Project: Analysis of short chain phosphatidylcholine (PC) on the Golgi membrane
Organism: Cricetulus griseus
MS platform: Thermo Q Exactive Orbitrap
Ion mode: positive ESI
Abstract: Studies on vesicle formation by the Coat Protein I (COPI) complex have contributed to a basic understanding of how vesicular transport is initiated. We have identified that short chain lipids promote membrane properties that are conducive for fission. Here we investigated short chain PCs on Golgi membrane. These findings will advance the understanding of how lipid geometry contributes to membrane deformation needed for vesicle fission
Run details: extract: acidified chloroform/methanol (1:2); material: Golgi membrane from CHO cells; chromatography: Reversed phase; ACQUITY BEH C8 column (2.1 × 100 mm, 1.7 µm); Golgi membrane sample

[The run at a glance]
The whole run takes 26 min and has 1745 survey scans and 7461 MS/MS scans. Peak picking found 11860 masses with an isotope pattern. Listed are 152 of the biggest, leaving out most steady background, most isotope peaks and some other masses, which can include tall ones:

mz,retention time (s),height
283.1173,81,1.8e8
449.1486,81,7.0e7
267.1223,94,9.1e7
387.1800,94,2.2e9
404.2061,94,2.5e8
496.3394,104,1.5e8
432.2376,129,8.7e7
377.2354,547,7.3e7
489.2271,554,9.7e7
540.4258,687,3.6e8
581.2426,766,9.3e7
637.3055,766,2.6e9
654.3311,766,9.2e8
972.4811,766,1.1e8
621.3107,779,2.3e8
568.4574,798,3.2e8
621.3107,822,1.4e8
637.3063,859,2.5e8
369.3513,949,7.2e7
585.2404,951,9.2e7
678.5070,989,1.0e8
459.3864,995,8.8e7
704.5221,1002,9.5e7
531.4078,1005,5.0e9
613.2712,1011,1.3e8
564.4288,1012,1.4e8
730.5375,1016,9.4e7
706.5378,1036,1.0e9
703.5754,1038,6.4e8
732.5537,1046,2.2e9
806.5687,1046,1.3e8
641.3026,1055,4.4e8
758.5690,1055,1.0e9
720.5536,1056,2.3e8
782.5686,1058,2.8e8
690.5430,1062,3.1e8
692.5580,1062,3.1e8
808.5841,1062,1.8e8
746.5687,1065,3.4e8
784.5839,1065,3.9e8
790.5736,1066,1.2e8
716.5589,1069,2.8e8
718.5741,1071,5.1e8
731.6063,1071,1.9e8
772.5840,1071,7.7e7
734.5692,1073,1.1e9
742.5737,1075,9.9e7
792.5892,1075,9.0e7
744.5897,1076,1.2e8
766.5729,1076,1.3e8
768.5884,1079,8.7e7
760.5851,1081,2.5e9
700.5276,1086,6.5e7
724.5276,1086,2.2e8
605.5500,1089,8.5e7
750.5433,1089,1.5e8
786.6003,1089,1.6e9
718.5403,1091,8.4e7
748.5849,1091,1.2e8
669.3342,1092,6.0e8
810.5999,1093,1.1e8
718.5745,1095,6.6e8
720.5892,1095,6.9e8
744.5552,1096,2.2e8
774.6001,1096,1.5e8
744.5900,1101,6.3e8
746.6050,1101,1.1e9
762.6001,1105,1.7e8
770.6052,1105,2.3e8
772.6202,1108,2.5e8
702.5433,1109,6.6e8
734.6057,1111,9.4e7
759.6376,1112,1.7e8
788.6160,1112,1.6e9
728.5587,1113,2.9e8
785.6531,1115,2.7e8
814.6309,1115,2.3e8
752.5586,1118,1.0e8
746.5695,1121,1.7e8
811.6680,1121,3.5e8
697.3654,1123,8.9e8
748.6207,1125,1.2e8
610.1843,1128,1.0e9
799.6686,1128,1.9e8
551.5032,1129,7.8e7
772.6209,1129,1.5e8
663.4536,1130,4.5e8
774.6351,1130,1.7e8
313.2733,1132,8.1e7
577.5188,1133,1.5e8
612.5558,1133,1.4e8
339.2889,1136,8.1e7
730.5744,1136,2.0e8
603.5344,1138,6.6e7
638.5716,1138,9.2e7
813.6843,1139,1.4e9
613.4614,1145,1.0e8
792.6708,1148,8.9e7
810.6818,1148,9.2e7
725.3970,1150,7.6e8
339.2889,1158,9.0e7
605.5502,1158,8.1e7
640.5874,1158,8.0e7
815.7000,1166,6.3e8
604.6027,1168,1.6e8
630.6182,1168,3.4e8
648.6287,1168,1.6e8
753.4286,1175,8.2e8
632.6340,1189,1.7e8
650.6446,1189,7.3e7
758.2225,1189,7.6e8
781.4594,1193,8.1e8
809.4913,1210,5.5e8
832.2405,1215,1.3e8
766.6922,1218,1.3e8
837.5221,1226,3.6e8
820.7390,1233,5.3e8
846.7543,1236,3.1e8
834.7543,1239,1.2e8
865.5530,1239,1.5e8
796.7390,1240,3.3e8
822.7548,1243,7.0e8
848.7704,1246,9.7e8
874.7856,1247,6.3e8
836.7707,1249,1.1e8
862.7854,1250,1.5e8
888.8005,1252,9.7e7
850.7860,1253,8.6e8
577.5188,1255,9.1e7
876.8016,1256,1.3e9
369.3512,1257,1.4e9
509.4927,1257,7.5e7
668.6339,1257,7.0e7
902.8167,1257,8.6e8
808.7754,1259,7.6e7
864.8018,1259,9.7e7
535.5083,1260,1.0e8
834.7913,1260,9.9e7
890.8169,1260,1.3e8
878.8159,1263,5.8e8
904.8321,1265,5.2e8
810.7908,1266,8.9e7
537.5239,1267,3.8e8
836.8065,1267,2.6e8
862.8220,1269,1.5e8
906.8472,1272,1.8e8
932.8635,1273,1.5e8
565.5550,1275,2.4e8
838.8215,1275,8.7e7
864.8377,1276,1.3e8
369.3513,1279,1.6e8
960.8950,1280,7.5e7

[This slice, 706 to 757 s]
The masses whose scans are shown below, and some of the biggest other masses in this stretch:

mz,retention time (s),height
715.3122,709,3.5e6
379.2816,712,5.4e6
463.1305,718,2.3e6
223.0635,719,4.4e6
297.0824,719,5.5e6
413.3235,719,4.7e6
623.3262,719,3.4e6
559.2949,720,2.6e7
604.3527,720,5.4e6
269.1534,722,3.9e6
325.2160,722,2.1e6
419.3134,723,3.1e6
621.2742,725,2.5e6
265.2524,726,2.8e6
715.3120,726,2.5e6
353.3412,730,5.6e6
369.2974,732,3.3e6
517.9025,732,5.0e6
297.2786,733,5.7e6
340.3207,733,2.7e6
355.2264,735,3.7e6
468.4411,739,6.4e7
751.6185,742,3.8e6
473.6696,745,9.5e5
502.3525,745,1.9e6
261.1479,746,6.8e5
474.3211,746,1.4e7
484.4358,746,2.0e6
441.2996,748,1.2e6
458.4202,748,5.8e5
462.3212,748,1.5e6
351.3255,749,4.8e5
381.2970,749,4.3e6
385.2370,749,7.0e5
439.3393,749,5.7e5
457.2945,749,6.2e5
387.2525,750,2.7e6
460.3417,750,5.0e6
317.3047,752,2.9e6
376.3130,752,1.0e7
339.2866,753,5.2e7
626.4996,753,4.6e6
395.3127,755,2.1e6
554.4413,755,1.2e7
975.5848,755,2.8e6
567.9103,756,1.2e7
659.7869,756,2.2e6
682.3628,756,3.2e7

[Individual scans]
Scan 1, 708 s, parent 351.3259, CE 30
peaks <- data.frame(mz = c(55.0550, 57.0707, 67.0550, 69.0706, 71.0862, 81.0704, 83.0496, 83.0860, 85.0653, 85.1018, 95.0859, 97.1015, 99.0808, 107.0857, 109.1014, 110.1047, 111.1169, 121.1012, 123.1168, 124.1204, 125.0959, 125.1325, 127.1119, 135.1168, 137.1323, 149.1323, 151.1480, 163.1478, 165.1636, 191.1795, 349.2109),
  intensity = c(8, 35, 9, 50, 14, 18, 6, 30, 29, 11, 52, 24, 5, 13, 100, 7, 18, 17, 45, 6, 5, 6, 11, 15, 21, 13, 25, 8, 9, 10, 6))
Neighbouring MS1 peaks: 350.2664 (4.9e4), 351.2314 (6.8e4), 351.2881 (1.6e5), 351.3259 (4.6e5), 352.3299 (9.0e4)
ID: Best ion formula, uncertain: C23H43O2+.
Peak assignments: m/z 191.1795 C14H23+; m/z 165.1636 C12H21+; m/z 163.1478 C12H19+; m/z 151.1480 C11H19+; m/z 149.1323 C11H17+; m/z 137.1323 C10H17+; m/z 135.1168 C10H15+; m/z 127.1119 C8H15O+; m/z 125.1325 C9H17+; m/z 125.0959 C8H13O+; m/z 121.1012 C9H13+; m/z 111.1169 C8H15+; m/z 109.1014 C8H13+; m/z 107.0857 C8H11+; m/z 99.0808 C6H11O+; m/z 97.1015 C7H13+; m/z 95.0859 C7H11+; m/z 85.1018 C6H13+; m/z 85.0653 C5H9O+; m/z 83.0860 C6H11+; m/z 83.0496 C5H7O+; m/z 81.0704 C6H9+; m/z 71.0862 C5H11+; m/z 69.0706 C5H9+; m/z 67.0550 C5H7+; m/z 57.0707 C4H9+; m/z 55.0550 C4H7+

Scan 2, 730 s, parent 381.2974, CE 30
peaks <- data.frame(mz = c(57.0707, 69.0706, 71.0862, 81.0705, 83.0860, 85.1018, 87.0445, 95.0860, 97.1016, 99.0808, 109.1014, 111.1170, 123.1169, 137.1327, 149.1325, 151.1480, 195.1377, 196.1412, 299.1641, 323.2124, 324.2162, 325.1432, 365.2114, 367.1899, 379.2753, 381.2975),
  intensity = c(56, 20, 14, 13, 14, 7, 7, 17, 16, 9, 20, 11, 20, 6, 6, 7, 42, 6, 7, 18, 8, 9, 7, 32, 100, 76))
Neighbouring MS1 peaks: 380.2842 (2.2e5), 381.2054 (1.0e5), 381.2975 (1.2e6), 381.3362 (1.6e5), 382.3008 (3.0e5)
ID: Low-mass fragments fit 151.1480 C11H19+, 149.1325 C11H17+, 137.1327 C10H17+, 111.1170 C8H15+, 109.1014 C8H13+, 99.0808 C6H11O+, 97.1016 C7H13+, 95.0860 C7H11+, 87.0445 C4H7O2+, 85.1018 C6H13+, 83.0860 C6H11+, 81.0705 C6H9+, 71.0862 C5H11+, 69.0706 C5H9+. Formula: undetermined. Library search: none.

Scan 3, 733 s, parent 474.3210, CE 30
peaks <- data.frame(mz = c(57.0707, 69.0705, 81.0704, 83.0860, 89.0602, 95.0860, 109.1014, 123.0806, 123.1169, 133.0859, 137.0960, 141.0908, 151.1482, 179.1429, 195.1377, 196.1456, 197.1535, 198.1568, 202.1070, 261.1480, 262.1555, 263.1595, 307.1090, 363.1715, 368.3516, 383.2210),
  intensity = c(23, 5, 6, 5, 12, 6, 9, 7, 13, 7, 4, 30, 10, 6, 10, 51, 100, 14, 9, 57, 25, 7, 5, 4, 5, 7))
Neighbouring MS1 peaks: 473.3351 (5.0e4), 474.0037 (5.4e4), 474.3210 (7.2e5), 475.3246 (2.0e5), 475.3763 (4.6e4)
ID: Best ion formula, uncertain: C28H44NO5+.
Peak assignments: m/z 261.1480 C16H21O3+; m/z 202.1070 C9H16NO4+; m/z 197.1535 C12H21O2+; m/z 195.1377 C12H19O2+; m/z 179.1429 C12H19O+; m/z 151.1482 C11H19+; m/z 141.0908 C8H13O2+; m/z 137.0960 C9H13O+; m/z 123.0806 C8H11O+; m/z 109.1014 C8H13+; m/z 95.0860 C7H11+; m/z 83.0860 C6H11+; m/z 81.0704 C6H9+; m/z 69.0705 C5H9+; m/z 57.0707 C4H9+

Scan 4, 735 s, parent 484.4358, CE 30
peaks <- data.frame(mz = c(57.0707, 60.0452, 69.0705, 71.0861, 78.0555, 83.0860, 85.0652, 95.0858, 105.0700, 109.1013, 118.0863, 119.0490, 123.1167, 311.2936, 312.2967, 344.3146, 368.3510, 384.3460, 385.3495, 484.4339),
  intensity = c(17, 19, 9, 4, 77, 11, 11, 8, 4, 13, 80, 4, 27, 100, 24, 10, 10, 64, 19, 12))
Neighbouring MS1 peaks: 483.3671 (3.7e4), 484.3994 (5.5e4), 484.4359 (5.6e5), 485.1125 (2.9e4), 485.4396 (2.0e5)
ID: Composition C29H58NO4+; not identified further.
Peak assignments: m/z 484.4339 precursor; m/z 119.0490 C8H7O+; m/z 118.0863 C5H12NO2+; m/z 109.1013 C8H13+; m/z 105.0700 C8H9+; m/z 95.0858 C7H11+; m/z 85.0652 C5H9O+; m/z 83.0860 C6H11+; m/z 78.0555 C2H8NO2+; m/z 71.0861 C5H11+; m/z 69.0705 C5H9+; m/z 60.0452 C2H6NO+; m/z 57.0707 C4H9+

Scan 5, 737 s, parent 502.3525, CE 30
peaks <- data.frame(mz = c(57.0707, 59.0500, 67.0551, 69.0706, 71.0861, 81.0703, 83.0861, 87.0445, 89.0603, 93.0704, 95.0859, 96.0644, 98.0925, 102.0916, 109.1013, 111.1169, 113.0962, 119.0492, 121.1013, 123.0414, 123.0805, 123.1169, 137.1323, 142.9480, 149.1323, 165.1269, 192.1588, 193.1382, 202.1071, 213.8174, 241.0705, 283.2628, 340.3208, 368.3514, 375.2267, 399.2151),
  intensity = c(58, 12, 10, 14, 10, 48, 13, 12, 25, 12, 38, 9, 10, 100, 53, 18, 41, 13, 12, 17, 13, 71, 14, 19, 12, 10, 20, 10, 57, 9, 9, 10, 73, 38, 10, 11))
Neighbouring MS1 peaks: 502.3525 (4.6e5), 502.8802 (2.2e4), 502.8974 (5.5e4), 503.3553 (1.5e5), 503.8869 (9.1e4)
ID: Best ion formula, uncertain: C30H48NO5+.
Peak assignments: m/z 340.3208 C21H42NO2+; m/z 283.2628 C18H35O2+; m/z 202.1071 C9H16NO4+; m/z 165.1269 C11H17O+; m/z 149.1323 C11H17+; m/z 137.1323 C10H17+; m/z 123.0805 C8H11O+; m/z 121.1013 C9H13+; m/z 119.0492 C8H7O+; m/z 113.0962 C7H13O+; m/z 111.1169 C8H15+; m/z 109.1013 C8H13+; m/z 102.0916 C5H12NO+; m/z 95.0859 C7H11+; m/z 93.0704 C7H9+; m/z 87.0445 C4H7O2+; m/z 83.0861 C6H11+; m/z 81.0703 C6H9+; m/z 71.0861 C5H11+; m/z 69.0706 C5H9+; m/z 67.0551 C5H7+; m/z 59.0500 C3H7O+; m/z 57.0707 C4H9+

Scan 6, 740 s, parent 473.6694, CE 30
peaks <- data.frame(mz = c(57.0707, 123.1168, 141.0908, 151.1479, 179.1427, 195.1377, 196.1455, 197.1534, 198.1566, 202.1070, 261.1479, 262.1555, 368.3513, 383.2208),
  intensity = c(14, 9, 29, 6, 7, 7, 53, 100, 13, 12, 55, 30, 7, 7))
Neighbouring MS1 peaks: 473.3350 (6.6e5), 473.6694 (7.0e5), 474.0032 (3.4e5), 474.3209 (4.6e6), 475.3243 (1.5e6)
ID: Low-mass fragments fit 151.1479 C11H19+. Formula: undetermined. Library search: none. The spectrum may be mixed.

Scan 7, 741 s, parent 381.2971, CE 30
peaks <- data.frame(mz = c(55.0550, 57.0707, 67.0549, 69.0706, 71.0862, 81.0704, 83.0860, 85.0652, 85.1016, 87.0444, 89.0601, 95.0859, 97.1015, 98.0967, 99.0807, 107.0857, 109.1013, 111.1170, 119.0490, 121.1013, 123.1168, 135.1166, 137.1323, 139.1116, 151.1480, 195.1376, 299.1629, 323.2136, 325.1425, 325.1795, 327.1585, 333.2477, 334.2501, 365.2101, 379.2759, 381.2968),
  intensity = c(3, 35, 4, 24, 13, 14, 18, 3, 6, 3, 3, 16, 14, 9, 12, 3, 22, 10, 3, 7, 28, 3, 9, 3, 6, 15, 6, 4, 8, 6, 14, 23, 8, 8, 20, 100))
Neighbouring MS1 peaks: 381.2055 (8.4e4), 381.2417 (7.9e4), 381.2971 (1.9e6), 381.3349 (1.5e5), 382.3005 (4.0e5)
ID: Best ion formula, uncertain: C21H42NaO4+. The call may need more than this one scan.
Peak assignments: m/z 381.2968 precursor; m/z 195.1376 C12H19O2+; m/z 151.1480 C11H19+; m/z 139.1116 C9H15O+; m/z 137.1323 C10H17+; m/z 135.1166 C10H15+; m/z 121.1013 C9H13+; m/z 111.1170 C8H15+; m/z 109.1013 C8H13+; m/z 107.0857 C8H11+; m/z 99.0807 C6H11O+; m/z 97.1015 C7H13+; m/z 95.0859 C7H11+; m/z 87.0444 C4H7O2+; m/z 85.1016 C6H13+; m/z 85.0652 C5H9O+; m/z 83.0860 C6H11+; m/z 81.0704 C6H9+; m/z 71.0862 C5H11+; m/z 69.0706 C5H9+; m/z 67.0549 C5H7+; m/z 57.0707 C4H9+; m/z 55.0550 C4H7+

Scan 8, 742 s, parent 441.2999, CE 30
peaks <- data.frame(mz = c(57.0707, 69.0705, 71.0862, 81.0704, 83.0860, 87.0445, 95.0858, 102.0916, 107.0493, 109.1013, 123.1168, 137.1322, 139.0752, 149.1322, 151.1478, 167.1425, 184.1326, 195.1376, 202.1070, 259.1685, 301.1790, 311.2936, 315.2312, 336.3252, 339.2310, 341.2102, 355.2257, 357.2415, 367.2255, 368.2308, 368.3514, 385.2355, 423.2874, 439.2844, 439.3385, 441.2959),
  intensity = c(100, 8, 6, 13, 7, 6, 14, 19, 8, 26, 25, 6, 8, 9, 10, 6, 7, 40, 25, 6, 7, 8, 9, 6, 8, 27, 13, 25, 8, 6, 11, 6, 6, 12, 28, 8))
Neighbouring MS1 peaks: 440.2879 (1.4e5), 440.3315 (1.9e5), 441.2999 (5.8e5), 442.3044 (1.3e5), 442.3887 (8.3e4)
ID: Best ion formula, uncertain: C28H41O4+. The call may need more than this one scan.
Peak assignments: m/z 441.2959 precursor; m/z 195.1376 C12H19O2+; m/z 167.1425 C11H19O+; m/z 151.1478 C11H19+; m/z 149.1322 C11H17+; m/z 139.0752 C8H11O2+; m/z 137.1322 C10H17+; m/z 109.1013 C8H13+; m/z 107.0493 C7H7O+; m/z 95.0858 C7H11+; m/z 87.0445 C4H7O2+; m/z 83.0860 C6H11+; m/z 81.0704 C6H9+; m/z 71.0862 C5H11+; m/z 69.0705 C5H9+; m/z 57.0707 C4H9+

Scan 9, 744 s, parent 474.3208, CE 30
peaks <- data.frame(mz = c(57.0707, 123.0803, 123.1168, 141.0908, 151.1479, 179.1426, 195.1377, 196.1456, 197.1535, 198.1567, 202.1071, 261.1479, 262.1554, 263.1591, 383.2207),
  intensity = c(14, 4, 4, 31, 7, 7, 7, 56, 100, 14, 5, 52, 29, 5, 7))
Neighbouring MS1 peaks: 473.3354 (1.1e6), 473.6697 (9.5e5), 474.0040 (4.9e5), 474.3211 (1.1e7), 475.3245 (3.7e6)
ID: Best ion formula, uncertain: C28H44NO5+.
Peak assignments: m/z 202.1071 C9H16NO4+; m/z 197.1535 C12H21O2+; m/z 195.1377 C12H19O2+; m/z 179.1426 C12H19O+; m/z 151.1479 C11H19+; m/z 141.0908 C8H13O2+; m/z 123.0803 C8H11O+; m/z 57.0707 C4H9+

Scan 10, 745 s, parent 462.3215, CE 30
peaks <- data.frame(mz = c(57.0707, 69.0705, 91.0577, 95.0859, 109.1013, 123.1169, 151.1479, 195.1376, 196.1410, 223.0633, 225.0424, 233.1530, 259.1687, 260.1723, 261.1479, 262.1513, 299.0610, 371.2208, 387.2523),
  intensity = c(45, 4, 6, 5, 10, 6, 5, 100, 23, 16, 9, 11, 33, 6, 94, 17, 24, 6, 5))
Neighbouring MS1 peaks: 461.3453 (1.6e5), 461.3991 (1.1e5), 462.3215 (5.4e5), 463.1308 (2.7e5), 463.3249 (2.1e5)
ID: Best ion formula, uncertain: C27H44NO5+.

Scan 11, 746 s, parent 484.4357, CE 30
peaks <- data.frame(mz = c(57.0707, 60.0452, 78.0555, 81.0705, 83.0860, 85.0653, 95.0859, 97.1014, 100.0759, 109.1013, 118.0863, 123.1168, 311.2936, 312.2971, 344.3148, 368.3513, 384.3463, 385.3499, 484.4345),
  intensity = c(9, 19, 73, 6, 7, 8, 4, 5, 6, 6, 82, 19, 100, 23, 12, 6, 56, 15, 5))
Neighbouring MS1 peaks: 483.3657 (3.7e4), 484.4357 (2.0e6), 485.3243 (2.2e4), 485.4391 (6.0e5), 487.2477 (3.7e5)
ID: Composition C29H58NO4+; not identified further.

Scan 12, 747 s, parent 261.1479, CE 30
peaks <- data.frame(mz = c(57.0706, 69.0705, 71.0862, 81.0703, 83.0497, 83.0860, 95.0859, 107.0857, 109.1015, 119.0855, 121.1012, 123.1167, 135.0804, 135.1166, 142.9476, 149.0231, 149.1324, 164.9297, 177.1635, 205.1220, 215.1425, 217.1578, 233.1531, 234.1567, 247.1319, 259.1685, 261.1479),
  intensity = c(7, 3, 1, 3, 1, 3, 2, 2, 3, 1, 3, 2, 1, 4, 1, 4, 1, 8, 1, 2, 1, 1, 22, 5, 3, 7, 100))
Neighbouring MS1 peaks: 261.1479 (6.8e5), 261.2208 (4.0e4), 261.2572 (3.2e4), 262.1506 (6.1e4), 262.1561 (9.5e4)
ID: Best ion formula, uncertain: C16H21O3+.
Peak assignments: m/z 261.1479 precursor; m/z 233.1531 C15H21O2+; m/z 215.1425 C15H19O+; m/z 205.1220 C13H17O2+; m/z 177.1635 C13H21+; m/z 149.1324 C11H17+; m/z 149.0231 C8H5O3+; m/z 135.1166 C10H15+; m/z 135.0804 C9H11O+; m/z 121.1012 C9H13+; m/z 119.0855 C9H11+; m/z 109.1015 C8H13+; m/z 107.0857 C8H11+; m/z 95.0859 C7H11+; m/z 83.0860 C6H11+; m/z 83.0497 C5H7O+; m/z 81.0703 C6H9+; m/z 71.0862 C5H11+; m/z 69.0705 C5H9+; m/z 57.0706 C4H9+

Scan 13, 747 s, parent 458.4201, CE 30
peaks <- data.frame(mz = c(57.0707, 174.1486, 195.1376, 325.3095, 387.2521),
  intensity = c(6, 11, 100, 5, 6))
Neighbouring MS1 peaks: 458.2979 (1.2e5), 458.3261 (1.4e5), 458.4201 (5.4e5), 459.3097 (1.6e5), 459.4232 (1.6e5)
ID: Best ion formula, uncertain: C27H56NO4+.
Peak assignments: m/z 325.3095 C21H41O2+; m/z 195.1376 C12H19O2+; m/z 174.1486 C9H20NO2+; m/z 57.0707 C4H9+
Structure candidates for C27H52O4 [M+NH4]+, most likely first: bis(4-methylpentyl) 4-propan-2-yldodecanedioate, CC(C)CCCOC(=O)CCCCCCCC(CCC(=O)OCCCC(C)C)C(C)C, p=0.07; dihexyl 4-propan-2-yldodecanedioate, CCCCCCOC(=O)CCCCCCCC(CCC(=O)OCCCCCC)C(C)C, p=0.06; dihexyl 3-propan-2-yldodecanedioate, CCCCCCOC(=O)CCCCCCCCC(CC(=O)OCCCCCC)C(C)C, p=0.04; CCCCCCCCCCCCCCCC(=O)OC(CCCCCCC)CCC(=O)O (in silico), p=0.03; not listed, p=0.80

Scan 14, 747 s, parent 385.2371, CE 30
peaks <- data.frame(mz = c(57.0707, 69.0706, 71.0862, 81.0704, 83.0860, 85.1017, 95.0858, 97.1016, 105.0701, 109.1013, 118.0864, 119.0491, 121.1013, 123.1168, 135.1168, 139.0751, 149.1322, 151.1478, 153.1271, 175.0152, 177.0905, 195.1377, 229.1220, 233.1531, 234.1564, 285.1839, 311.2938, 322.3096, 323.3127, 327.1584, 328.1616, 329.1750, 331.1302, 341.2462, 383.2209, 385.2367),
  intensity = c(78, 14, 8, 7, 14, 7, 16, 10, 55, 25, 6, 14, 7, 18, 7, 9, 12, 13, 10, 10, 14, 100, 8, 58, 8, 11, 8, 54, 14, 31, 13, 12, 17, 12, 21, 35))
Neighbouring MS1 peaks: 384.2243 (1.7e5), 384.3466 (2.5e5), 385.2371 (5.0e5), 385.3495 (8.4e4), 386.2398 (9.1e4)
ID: Best ion formula, uncertain: C24H33O4+.
Peak assignments: m/z 385.2367 precursor; m/z 329.1750 C20H25O4+; m/z 233.1531 C15H21O2+; m/z 229.1220 C15H17O2+; m/z 195.1377 C12H19O2+; m/z 177.0905 C11H13O2+; m/z 153.1271 C10H17O+; m/z 151.1478 C11H19+; m/z 149.1322 C11H17+; m/z 139.0751 C8H11O2+; m/z 135.1168 C10H15+; m/z 121.1013 C9H13+; m/z 119.0491 C8H7O+; m/z 109.1013 C8H13+; m/z 105.0701 C8H9+; m/z 97.1016 C7H13+; m/z 95.0858 C7H11+; m/z 85.1017 C6H13+; m/z 83.0860 C6H11+; m/z 81.0704 C6H9+; m/z 71.0862 C5H11+; m/z 69.0706 C5H9+; m/z 57.0707 C4H9+
Structure candidates for C24H32O4 [M+H]+, most likely first: CCCCCCCCCCCCC1=C(OC(C)=O)C(=O)c2ccccc2C1=O, p=0.26; not listed, p=0.74

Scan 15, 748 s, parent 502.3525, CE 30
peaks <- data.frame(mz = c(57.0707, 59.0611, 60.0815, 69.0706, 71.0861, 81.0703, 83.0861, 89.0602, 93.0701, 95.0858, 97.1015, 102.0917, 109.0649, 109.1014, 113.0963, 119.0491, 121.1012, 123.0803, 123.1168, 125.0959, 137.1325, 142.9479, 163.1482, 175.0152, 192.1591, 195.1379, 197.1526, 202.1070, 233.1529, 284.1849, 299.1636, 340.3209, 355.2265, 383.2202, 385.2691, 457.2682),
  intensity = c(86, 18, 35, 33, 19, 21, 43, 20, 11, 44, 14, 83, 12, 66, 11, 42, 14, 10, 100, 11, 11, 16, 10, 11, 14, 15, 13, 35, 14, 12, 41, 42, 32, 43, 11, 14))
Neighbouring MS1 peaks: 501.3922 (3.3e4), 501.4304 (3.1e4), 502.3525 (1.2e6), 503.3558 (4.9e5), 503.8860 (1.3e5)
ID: Best ion formula, uncertain: C30H48NO5+.
Peak assignments: m/z 355.2265 C23H31O3+; m/z 340.3209 C21H42NO2+; m/z 299.1636 C19H23O3+; m/z 202.1070 C9H16NO4+; m/z 195.1379 C12H19O2+; m/z 192.1591 C9H22NO3+; m/z 163.1482 C12H19+; m/z 137.1325 C10H17+; m/z 125.0959 C8H13O+; m/z 123.0803 C8H11O+; m/z 121.1012 C9H13+; m/z 119.0491 C8H7O+; m/z 113.0963 C7H13O+; m/z 109.1014 C8H13+; m/z 109.0649 C7H9O+; m/z 102.0917 C5H12NO+; m/z 97.1015 C7H13+; m/z 95.0858 C7H11+; m/z 93.0701 C7H9+; m/z 83.0861 C6H11+; m/z 81.0703 C6H9+; m/z 71.0861 C5H11+; m/z 69.0706 C5H9+; m/z 60.0815 C3H10N+; m/z 57.0707 C4H9+

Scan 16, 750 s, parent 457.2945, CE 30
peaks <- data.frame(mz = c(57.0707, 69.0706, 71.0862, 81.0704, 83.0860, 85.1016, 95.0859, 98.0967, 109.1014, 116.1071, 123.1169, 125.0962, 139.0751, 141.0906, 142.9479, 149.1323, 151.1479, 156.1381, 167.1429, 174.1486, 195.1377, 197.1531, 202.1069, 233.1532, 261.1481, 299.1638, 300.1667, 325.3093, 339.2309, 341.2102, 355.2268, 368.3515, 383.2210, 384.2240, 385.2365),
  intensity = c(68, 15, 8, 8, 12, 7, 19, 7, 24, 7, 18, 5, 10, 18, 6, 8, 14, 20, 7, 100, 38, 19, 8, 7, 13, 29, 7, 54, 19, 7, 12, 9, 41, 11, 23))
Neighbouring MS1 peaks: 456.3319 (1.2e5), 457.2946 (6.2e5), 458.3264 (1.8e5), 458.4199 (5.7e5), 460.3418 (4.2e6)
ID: Best ion formula, uncertain: C28H41O5+. The call may need more than this one scan.
Peak assignments: m/z 383.2210 C24H31O4+; m/z 355.2268 C23H31O3+; m/z 299.1638 C19H23O3+; m/z 261.1481 C16H21O3+; m/z 233.1532 C15H21O2+; m/z 197.1531 C12H21O2+; m/z 195.1377 C12H19O2+; m/z 167.1429 C11H19O+; m/z 151.1479 C11H19+; m/z 149.1323 C11H17+; m/z 141.0906 C8H13O2+; m/z 139.0751 C8H11O2+; m/z 125.0962 C8H13O+; m/z 109.1014 C8H13+; m/z 95.0859 C7H11+; m/z 85.1016 C6H13+; m/z 83.0860 C6H11+; m/z 81.0704 C6H9+; m/z 71.0862 C5H11+; m/z 69.0706 C5H9+; m/z 57.0707 C4H9+

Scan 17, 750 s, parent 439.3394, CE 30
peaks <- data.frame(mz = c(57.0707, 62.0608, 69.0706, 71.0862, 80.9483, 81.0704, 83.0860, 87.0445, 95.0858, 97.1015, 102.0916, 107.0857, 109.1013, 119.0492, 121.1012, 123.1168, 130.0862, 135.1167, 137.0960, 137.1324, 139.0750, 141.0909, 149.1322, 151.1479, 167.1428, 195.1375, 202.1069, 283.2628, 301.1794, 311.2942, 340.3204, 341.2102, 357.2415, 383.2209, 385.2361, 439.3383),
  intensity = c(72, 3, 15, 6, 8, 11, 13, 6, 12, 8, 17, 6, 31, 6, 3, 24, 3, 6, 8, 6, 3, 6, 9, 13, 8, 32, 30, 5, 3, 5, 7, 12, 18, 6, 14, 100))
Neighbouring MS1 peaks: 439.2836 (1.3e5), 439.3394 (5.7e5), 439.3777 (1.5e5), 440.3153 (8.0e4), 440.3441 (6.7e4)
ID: Low-mass fragments fit 151.1479 C11H19+, 149.1322 C11H17+, 141.0909 C8H13O2+, 137.1324 C10H17+, 137.0960 C9H13O+, 135.1167 C10H15+, 109.1013 C8H13+, 107.0857 C8H11+, 102.0916 C5H12NO+, 97.1015 C7H13+, 95.0858 C7H11+, 87.0445 C4H7O2+, 83.0860 C6H11+, 81.0704 C6H9+, 71.0862 C5H11+, 69.0706 C5H9+. Formula: undetermined. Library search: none.

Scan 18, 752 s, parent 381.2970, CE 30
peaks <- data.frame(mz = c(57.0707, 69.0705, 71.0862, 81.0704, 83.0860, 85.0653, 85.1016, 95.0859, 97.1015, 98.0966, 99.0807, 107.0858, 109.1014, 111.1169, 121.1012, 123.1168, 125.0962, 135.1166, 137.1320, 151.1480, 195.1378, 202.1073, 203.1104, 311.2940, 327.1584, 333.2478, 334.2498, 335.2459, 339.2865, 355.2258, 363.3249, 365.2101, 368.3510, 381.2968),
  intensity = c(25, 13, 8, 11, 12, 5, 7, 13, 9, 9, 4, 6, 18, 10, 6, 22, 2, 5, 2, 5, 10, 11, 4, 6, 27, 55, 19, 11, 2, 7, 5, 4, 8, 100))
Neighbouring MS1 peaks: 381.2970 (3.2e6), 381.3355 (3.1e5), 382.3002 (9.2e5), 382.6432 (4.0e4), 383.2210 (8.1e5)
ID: Low-mass fragments fit 151.1480 C11H19+, 135.1166 C10H15+, 121.1012 C9H13+, 111.1169 C8H15+, 109.1014 C8H13+, 107.0858 C8H11+, 99.0807 C6H11O+, 98.0966 C6H12N+, 97.1015 C7H13+, 95.0859 C7H11+, 85.1016 C6H13+, 85.0653 C5H9O+, 83.0860 C6H11+, 81.0704 C6H9+, 71.0862 C5H11+, 69.0705 C5H9+. Formula: undetermined. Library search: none.

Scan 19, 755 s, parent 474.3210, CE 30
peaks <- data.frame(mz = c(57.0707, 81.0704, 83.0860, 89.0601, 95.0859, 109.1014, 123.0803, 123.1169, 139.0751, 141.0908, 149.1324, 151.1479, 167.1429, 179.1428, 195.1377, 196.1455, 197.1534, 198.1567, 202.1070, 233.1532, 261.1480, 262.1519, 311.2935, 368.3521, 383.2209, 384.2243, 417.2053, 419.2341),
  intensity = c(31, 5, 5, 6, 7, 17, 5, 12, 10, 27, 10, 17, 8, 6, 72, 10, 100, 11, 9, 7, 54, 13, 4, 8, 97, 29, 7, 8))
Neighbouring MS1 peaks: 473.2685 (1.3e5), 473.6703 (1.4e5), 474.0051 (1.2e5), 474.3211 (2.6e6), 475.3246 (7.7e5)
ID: Low-mass fragments fit 151.1479 C11H19+, 149.1324 C11H17+, 109.1014 C8H13+, 95.0859 C7H11+, 89.0601 C4H9O2+, 81.0704 C6H9+. Formula: undetermined. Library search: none.

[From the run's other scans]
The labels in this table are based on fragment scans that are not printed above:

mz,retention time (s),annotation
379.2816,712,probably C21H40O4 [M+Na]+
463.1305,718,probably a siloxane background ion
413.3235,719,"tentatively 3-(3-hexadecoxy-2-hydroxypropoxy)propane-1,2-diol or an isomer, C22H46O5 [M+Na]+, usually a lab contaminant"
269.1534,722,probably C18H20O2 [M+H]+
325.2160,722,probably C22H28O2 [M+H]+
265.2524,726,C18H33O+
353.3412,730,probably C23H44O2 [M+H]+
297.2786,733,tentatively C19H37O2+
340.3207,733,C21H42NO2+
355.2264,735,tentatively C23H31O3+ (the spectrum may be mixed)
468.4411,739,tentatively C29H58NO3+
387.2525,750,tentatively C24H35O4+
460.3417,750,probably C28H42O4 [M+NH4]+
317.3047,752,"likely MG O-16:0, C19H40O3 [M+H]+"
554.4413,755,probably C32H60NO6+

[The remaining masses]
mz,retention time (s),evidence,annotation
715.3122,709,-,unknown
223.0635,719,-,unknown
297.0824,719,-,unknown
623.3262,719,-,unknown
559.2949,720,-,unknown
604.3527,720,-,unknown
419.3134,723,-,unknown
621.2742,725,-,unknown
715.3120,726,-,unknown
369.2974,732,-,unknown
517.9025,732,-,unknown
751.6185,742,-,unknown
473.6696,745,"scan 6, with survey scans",probably an isotope peak of 473.3353
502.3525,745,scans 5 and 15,tentatively C30H48NO5+
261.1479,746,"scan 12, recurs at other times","tentatively C16H21O3+ (perhaps background, or a peak's tail)"
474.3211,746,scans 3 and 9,tentatively C28H44NO5+
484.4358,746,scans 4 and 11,C29H58NO4+
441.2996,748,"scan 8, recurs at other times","tentatively C28H41O4+ (perhaps background, or a peak's tail)"
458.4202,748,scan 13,tentatively C27H56NO4+
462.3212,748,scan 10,tentatively C27H44NO5+
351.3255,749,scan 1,tentatively C23H43O2+
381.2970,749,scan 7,tentatively C21H42NaO4+
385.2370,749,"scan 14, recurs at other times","tentatively C24H33O4+ (perhaps background, or a peak's tail)"
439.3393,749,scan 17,unknown
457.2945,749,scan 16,tentatively C28H41O5+
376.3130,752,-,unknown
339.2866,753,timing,probably [M+Na]+ of the molecule that gives 317.3047 (likely MG O-16:0)
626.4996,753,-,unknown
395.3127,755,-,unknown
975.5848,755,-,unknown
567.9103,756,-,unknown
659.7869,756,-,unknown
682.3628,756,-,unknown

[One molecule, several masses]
- At 752 s, 2 masses probably come from one molecule, likely MG O-16:0 (C19H40O3): 317.3047 [M+H]+ and 339.2866 [M+Na]+.